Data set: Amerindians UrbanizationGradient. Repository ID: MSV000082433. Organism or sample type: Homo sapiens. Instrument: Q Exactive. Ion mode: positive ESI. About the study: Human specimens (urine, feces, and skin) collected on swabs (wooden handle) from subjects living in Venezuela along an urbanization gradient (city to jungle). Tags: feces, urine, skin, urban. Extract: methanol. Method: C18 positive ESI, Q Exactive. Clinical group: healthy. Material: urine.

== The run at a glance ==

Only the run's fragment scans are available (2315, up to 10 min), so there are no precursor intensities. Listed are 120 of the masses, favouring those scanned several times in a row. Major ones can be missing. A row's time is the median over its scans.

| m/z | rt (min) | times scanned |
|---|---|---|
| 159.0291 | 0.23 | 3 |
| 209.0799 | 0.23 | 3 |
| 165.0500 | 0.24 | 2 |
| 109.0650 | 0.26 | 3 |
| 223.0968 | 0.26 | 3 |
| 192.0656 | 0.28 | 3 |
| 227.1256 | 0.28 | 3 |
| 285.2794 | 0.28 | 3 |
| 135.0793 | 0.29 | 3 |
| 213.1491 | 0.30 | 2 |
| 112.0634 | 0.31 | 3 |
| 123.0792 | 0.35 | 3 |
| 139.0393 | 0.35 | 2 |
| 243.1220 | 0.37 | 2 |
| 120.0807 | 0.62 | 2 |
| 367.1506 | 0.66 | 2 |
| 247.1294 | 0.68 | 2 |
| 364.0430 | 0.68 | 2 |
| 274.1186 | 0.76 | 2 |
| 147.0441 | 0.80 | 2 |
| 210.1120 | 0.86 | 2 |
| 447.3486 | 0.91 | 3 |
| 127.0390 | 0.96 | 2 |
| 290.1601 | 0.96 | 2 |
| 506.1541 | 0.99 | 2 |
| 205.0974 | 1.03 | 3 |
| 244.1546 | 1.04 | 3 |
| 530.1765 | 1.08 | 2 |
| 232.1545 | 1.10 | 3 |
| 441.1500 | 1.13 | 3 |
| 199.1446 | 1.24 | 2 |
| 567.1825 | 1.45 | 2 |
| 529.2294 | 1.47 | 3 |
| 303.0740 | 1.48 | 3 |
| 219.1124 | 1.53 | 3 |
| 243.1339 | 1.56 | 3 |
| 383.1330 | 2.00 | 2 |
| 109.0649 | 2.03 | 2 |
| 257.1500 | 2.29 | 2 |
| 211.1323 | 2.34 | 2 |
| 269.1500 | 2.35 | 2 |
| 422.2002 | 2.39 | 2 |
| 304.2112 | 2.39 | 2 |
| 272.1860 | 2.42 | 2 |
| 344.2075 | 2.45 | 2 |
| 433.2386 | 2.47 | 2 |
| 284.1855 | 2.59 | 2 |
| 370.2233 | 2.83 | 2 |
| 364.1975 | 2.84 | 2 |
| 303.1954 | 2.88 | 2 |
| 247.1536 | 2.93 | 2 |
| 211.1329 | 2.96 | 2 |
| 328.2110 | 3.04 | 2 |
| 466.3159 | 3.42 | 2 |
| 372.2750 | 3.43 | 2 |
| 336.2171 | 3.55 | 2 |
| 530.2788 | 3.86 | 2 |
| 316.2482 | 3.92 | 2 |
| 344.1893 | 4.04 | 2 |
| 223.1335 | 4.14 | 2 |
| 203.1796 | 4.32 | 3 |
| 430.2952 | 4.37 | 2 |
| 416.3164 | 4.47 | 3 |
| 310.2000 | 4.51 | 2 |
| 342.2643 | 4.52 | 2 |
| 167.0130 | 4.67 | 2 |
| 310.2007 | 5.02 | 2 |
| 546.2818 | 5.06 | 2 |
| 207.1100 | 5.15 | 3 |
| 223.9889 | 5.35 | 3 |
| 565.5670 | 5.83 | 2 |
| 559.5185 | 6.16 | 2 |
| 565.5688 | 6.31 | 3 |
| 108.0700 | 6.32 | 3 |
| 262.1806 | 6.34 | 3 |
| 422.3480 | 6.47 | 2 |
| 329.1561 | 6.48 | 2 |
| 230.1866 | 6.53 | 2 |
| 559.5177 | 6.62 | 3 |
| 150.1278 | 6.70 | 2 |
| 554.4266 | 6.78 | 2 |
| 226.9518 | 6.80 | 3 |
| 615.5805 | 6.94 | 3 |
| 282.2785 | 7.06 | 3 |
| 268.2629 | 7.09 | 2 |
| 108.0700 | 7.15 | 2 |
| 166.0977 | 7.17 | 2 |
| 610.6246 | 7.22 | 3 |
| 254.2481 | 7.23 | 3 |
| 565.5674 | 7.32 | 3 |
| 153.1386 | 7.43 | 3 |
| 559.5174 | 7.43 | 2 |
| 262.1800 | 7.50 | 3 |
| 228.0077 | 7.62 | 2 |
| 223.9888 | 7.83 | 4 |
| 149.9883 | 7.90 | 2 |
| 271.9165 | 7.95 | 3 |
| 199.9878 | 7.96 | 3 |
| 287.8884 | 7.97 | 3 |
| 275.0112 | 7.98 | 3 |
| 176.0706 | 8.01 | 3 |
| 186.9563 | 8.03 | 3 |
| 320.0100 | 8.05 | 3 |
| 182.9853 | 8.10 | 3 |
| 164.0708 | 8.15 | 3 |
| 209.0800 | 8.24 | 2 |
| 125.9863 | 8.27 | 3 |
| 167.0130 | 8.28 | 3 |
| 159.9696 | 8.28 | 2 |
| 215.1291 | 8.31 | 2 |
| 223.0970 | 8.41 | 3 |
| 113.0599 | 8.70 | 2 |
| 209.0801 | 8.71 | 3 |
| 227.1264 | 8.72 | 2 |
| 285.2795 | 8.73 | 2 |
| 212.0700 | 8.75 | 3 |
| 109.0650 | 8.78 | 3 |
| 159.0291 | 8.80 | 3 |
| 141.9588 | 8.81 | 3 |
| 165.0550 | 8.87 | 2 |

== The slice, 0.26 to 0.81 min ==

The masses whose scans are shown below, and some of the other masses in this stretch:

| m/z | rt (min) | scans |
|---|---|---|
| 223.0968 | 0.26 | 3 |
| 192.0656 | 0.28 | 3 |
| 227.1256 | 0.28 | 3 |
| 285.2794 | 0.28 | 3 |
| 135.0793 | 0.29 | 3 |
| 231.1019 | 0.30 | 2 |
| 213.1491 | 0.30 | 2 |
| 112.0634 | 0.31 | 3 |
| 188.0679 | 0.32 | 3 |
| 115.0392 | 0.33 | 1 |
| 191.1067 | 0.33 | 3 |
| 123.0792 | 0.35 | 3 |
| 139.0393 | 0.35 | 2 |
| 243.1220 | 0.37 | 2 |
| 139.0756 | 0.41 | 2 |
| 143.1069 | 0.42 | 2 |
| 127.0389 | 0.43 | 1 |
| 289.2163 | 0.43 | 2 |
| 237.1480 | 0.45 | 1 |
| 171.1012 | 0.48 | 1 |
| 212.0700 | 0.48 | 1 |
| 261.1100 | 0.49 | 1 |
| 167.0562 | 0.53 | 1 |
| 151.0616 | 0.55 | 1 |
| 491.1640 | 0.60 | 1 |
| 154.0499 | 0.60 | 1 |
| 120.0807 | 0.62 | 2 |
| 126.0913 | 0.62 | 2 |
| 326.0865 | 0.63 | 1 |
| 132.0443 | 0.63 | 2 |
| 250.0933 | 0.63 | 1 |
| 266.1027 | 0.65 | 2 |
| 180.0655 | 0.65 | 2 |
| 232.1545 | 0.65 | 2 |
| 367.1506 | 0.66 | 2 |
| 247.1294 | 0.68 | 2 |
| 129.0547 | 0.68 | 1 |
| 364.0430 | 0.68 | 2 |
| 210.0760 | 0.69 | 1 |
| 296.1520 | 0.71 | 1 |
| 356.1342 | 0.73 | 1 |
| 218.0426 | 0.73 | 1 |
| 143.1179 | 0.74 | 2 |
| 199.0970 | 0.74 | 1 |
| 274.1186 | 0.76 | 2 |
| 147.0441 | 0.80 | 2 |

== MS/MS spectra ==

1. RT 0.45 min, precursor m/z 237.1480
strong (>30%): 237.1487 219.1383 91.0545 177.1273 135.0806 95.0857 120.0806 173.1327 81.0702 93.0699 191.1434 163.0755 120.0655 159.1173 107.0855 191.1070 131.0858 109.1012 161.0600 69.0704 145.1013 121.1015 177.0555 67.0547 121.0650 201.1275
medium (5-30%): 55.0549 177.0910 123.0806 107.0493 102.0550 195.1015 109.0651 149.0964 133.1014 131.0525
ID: Losses from the precursor: H2O to 219.1383, CH2O2 to 191.1434, C2H4O2 to 177.1273, CH2O2 + H2O to 173.1327. Fragments with one fitting formula: 173.1327 C13H17+, 159.1173 C12H15+, 149.0964 C10H13O+, 145.1013 C11H13+, 135.0806 C9H11O+, 133.1014 C10H13+, 131.0858 C10H11+, 123.0806 C8H11O+, 121.1015 C9H13+, 121.0650 C8H9O+, 109.1012 C8H13+, 109.0651 C7H9O+, 107.0855 C8H11+, 107.0493 C7H7O+, 95.0857 C7H11+, 93.0699 C7H9+, 91.0545 C7H7+, 81.0702 C6H9+, 69.0704 C5H9+, 67.0547 C5H7+, 55.0549 C4H7+. Often a marker: 91.0545 (benzyl or tropylium); isomers are possible.

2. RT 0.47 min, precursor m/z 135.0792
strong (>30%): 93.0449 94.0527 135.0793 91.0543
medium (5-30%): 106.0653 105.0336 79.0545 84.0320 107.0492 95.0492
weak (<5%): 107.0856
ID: Fragments with one fitting formula: 107.0492 C7H7O+, 106.0653 C7H8N+, 95.0492 C6H7O+, 93.0449 C5H5N2+, 91.0543 C7H7+, 79.0545 C6H7+. Often a marker: 91.0543 (benzyl or tropylium); isomers are possible.

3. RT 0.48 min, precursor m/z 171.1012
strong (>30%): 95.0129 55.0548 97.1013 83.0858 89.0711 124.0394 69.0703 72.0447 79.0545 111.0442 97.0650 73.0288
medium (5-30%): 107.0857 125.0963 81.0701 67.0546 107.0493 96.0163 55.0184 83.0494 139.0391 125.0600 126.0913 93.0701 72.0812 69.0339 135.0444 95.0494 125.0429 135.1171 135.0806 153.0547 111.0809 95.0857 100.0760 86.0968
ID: The ion is C9H15O3+.
Possible structures (probability): 0.23 Azelaic acid, O=C(O)CCCCCCCC(=O)O as [M+H-H2O]+; 0.04 3-pentan-3-yloxolane-2,5-dione, CCC(CC)C1CC(=O)OC1=O as [M+H]+; 0.73 not listed
Peak assignments: m/z 135.0806 C9H11O+ (loss of 2 H2O); m/z 125.0963 C8H13O+ (loss of CH2O2); m/z 125.0600 C7H9O2+ (loss of C2H6O); m/z 111.0809 C7H11O+ (loss of C2H4O2); m/z 111.0442 C6H7O2+ (loss of C3H8O); m/z 107.0857 C8H11+ (loss of CH2O2 + H2O); m/z 107.0493 C7H7O+; m/z 97.1013 C7H13+ (loss of C2H2O3); m/z 97.0650 C6H9O+ (loss of C3H6O2); m/z 95.0857 C7H11+ (loss of C2H4O3); m/z 95.0494 C6H7O+ (loss of C3H8O2); m/z 93.0701 C7H9+ (loss of C2H6O3); m/z 83.0858 C6H11+ (loss of C3H4O3); m/z 83.0494 C5H7O+ (loss of C4H8O2); m/z 81.0701 C6H9+ (loss of C3H6O3); m/z 79.0545 C6H7+ (loss of C3H8O3); m/z 73.0288 C3H5O2+ (loss of C6H10O); m/z 69.0703 C5H9+; m/z 69.0339 C4H5O+; m/z 67.0546 C5H7+; m/z 55.0548 C4H7+; m/z 55.0184 C3H3O+

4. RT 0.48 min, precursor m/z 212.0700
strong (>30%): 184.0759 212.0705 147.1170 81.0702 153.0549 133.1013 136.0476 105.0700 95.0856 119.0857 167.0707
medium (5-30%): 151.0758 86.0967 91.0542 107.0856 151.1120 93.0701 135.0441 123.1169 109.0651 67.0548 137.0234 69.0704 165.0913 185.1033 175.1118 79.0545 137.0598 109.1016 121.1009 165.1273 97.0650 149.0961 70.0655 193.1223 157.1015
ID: Losses from the precursor: CO to 184.0759. Fragments with one fitting formula: 153.0549 C8H9O3+, 133.1013 C10H13+, 119.0857 C9H11+, 109.0651 C7H9O+, 105.0700 C8H9+, 97.0650 C6H9O+, 93.0701 C7H9+, 91.0542 C7H7+, 86.0967 C5H12N+, 81.0702 C6H9+, 79.0545 C6H7+, 70.0655 C4H8N+, 69.0704 C5H9+, 67.0548 C5H7+. Often a marker: 91.0542 (benzyl or tropylium), 70.0655 (proline immonium); isomers are possible.

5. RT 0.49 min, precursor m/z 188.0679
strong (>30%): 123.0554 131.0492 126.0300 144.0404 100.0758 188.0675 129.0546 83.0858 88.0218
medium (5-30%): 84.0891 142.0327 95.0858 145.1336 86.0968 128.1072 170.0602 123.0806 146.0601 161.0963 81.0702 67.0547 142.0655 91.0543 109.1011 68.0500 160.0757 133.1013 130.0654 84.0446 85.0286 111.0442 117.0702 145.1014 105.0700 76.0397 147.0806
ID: Likely formula C6H9N3O4 ([M+H]+, ion C6H10N3O4+).

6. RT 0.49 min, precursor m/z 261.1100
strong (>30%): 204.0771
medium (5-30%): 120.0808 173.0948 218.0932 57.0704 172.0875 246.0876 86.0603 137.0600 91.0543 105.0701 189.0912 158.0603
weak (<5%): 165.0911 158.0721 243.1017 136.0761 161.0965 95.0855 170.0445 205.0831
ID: Fragments with one fitting formula: 120.0808 C8H10N+, 105.0701 C8H9+, 91.0543 C7H7+, 86.0603 C4H8NO+, 57.0704 C4H9+. Often a marker: 120.0808 (phenylalanine immonium); isomers are possible.

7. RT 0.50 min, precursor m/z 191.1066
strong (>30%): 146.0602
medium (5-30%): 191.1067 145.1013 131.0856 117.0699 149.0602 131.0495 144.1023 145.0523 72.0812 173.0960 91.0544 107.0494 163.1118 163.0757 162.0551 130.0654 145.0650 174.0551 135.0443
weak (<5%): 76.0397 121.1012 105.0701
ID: The ion is C12H15O2+. Some main peaks are unassigned, so the spectrum may be mixed.

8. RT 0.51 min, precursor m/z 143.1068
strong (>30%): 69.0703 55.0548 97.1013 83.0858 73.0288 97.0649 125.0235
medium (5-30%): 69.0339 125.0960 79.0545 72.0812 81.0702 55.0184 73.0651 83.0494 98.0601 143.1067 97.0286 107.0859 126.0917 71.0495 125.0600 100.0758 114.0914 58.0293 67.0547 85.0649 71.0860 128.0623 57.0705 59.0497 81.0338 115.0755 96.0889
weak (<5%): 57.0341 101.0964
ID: Likely formula C8H14O2 ([M+H]+, ion C8H15O2+).
Peak assignments: m/z 143.1067 precursor; m/z 125.0960 C8H13O+ (loss of H2O); m/z 115.0755 C6H11O2+ (loss of C2H4); m/z 107.0859 C8H11+ (loss of 2 H2O); m/z 101.0964 C6H13O+ (loss of C2H2O); m/z 97.1013 C7H13+ (loss of CH2O2); m/z 97.0649 C6H9O+ (loss of C2H6O); m/z 85.0649 C5H9O+ (loss of C3H6O); m/z 83.0858 C6H11+ (loss of C2H4O2); m/z 83.0494 C5H7O+ (loss of C3H8O); m/z 81.0702 C6H9+ (loss of C2H6O2); m/z 81.0338 C5H5O+; m/z 79.0545 C6H7+; m/z 73.0651 C4H9O+ (loss of C4H6O); m/z 73.0288 C3H5O2+ (loss of C5H10); m/z 71.0860 C5H11+ (loss of C3H4O2); m/z 71.0495 C4H7O+ (loss of C4H8O); m/z 69.0703 C5H9+ (loss of C3H6O2); m/z 69.0339 C4H5O+ (loss of C4H10O); m/z 67.0547 C5H7+ (loss of C3H8O2); m/z 59.0497 C3H7O+ (loss of C5H8O); m/z 57.0705 C4H9+ (loss of C4H6O2); m/z 57.0341 C3H5O+ (loss of C5H10O); m/z 55.0548 C4H7+ (loss of C4H8O2); m/z 55.0184 C3H3O+ (loss of C5H12O)

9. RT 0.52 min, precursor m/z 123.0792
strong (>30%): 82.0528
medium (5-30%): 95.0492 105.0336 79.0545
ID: Fragments with one fitting formula: 95.0492 C6H7O+, 79.0545 C6H7+.

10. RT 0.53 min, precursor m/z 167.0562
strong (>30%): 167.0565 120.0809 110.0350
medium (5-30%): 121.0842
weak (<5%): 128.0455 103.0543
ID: Ion formula probably C6H7N4O2+. A better scan would help confirm this.

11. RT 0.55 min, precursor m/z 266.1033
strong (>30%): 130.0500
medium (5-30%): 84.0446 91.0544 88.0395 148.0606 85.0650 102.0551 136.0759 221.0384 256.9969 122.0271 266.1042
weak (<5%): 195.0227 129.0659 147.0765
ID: Likely N-Phenylacetylglutamic acid, O=C(O)CCC(NC(=O)Cc1ccccc1)C(=O)O (C13H15NO5, [M+H]+).
Possible structures for C13H15NO5 [M+H]+ (probability): 0.80 N-Phenylacetylglutamic acid, O=C(O)CCC(NC(=O)Cc1ccccc1)C(=O)O; 0.20 not listed
Peak assignments: m/z 266.1042 precursor; m/z 148.0606 C5H10NO4+ (*NC(CCC(=O)O)C(=O)O); m/z 136.0759 C8H10NO+ (*NC(=O)Cc1ccccc1); m/z 130.0500 C5H8NO3+; m/z 102.0551 C4H8NO2+; m/z 91.0544 C7H7+ benzyl/tropylium; m/z 88.0395 C3H6NO2+; m/z 85.0650 C5H9O+; m/z 84.0446 C4H6NO+

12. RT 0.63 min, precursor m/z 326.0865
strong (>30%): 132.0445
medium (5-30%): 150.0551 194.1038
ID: Ion formula probably C14H16NO8+. Likely class: Organooxygen compounds.
Peak assignments: m/z 150.0551 C8H8NO2+; m/z 132.0445 C8H6NO+

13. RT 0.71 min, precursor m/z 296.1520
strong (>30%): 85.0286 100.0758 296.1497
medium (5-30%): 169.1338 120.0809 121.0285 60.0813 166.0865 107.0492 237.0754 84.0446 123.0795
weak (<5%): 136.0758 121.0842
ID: Fragments with one fitting formula: 169.1338 C9H17N2O+, 120.0809 C8H10N+, 107.0492 C7H7O+, 100.0758 C5H10NO+, 85.0286 C4H5O2+, 84.0446 C4H6NO+, 60.0813 C3H10N+. Often a marker: 120.0809 (phenylalanine immonium), 85.0286 (the acylcarnitine marker); isomers are possible. Formula candidates: C12H26NO5S+, score 0.17.

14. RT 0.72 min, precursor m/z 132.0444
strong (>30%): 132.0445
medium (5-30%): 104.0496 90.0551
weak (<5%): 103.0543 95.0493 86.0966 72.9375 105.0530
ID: The ion is C8H6NO+. Another ion of the same compound would help confirm this.

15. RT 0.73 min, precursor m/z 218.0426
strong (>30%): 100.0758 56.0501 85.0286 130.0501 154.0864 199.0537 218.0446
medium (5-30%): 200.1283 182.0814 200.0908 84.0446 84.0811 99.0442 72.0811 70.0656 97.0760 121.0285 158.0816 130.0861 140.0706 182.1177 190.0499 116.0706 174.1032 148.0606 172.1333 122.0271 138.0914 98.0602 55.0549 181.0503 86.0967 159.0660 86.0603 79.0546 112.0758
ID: The ion is C9H9NNaO4+. Another ion of the same compound would help confirm this.

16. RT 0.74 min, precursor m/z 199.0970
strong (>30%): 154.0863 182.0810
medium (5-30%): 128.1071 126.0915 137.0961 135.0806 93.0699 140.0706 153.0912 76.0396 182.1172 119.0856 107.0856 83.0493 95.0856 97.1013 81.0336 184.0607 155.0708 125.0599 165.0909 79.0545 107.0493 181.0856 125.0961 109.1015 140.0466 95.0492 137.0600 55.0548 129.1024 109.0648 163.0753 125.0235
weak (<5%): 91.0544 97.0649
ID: Ion formula probably C10H15O4+. Some main peaks are unassigned, so the spectrum may be mixed.

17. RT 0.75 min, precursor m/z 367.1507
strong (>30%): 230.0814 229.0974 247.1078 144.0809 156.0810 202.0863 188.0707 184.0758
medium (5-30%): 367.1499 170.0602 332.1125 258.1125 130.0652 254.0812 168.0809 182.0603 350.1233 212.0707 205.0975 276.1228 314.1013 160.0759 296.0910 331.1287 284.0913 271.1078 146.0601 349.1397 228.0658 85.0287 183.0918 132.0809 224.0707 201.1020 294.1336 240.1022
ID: Losses from the precursor: NH3 to 350.1233, C6H10O5 to 205.0975. Formula candidates: C17H23N2O7+, score 0.89. If right, neutral C17H22N2O7, [M+H]+. Under C17H23N2O7+: fragment formulas: 350.1233 C17H20NO7+, 349.1397 C17H21N2O6+, 332.1125 C17H18NO6+, 331.1287 C17H19N2O5+, 314.1013 C17H16NO5+, 296.0910 C17H14NO4+, 294.1336 C15H20NO5+, 284.0913 C16H14NO4+, 276.1228 C15H18NO4+, 271.1078 C15H15N2O3+, 258.1125 C15H16NO3+, 254.0812 C15H12NO3+, 247.1078 C13H15N2O3+, 240.1022 C15H14NO2+, 230.0814 C13H12NO3+, 229.0974 C13H13N2O2+, 224.0707 C14H10NO2+, 205.0975 C11H13N2O2+, 202.0863 C12H12NO2+, 201.1020 C12H13N2O+, 188.0707 C11H10NO2+, 184.0758 C12H10NO+, 183.0918 C12H11N2+, 182.0603 C12H8NO+, 170.0602 C11H8NO+, 168.0809 C12H10N+, 160.0759 C10H10NO+, 156.0810 C11H10N+, 146.0601 C9H8NO+, 144.0809 C10H10N+, 132.0809 C9H10N+, 130.0652 C9H8N+, 85.0287 C4H5O2+.

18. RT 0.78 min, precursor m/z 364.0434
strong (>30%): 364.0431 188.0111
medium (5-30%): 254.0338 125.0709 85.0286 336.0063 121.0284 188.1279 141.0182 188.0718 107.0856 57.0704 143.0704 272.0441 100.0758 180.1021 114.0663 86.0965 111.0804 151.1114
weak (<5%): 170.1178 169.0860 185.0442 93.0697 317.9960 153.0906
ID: Losses from the precursor: C6H8O6 to 188.0111. Fragments with one fitting formula: 143.0704 C7H11O3+, 114.0663 C4H8N3O+, 107.0856 C8H11+, 100.0758 C5H10NO+, 86.0965 C5H12N+, 85.0286 C4H5O2+, 57.0704 C4H9+.

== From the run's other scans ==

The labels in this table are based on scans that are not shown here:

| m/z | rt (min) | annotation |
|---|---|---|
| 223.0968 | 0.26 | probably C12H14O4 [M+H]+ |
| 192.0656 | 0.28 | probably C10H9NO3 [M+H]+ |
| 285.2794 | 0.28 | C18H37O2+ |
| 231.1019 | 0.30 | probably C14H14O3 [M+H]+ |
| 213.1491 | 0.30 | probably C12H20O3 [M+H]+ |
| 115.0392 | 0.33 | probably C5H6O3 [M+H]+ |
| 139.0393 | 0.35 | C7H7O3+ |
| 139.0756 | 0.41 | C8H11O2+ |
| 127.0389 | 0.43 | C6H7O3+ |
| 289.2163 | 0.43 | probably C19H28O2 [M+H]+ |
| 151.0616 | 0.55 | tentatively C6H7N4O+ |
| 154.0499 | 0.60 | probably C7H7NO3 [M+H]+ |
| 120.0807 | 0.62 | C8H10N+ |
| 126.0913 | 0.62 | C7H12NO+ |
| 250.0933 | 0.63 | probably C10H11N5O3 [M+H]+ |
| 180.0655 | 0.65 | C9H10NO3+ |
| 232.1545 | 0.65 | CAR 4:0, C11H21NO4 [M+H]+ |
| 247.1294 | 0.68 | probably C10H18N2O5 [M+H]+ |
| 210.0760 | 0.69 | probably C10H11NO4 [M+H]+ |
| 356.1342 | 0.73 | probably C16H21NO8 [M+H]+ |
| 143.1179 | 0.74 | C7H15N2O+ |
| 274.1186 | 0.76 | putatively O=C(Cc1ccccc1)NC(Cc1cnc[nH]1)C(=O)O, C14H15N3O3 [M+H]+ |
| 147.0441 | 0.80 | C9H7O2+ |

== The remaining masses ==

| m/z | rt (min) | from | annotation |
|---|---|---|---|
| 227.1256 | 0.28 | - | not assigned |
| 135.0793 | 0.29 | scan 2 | not assigned |
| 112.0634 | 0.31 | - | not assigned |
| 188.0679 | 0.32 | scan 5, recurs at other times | probably C6H9N3O4 [M+H]+ (perhaps background, or a peak's tail) |
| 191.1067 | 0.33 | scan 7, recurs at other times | probably C12H15O2+ (the spectrum may be mixed) (perhaps background, or a peak's tail) |
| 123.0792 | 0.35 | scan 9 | not assigned |
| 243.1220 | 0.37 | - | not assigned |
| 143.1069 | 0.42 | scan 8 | probably C8H14O2 [M+H]+ |
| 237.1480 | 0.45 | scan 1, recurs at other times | not assigned (perhaps background, or a peak's tail) |
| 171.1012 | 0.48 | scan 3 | C9H15O3+ |
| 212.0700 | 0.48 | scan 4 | not assigned |
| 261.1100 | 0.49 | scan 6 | not assigned |
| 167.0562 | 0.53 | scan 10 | tentatively C6H7N4O2+ |
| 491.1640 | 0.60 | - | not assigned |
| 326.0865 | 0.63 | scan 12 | tentatively C14H16NO8+ |
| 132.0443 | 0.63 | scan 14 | probably C8H6NO+ |
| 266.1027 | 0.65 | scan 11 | likely N-Phenylacetylglutamic acid, C13H15NO5 [M+H]+ |
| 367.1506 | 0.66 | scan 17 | not assigned |
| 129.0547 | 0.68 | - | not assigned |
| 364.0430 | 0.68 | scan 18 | not assigned |
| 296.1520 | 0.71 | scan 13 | not assigned |
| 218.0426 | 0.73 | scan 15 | probably C9H9NNaO4+ |
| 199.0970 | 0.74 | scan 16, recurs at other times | tentatively C10H15O4+ (the spectrum may be mixed) (perhaps background, or a peak's tail) |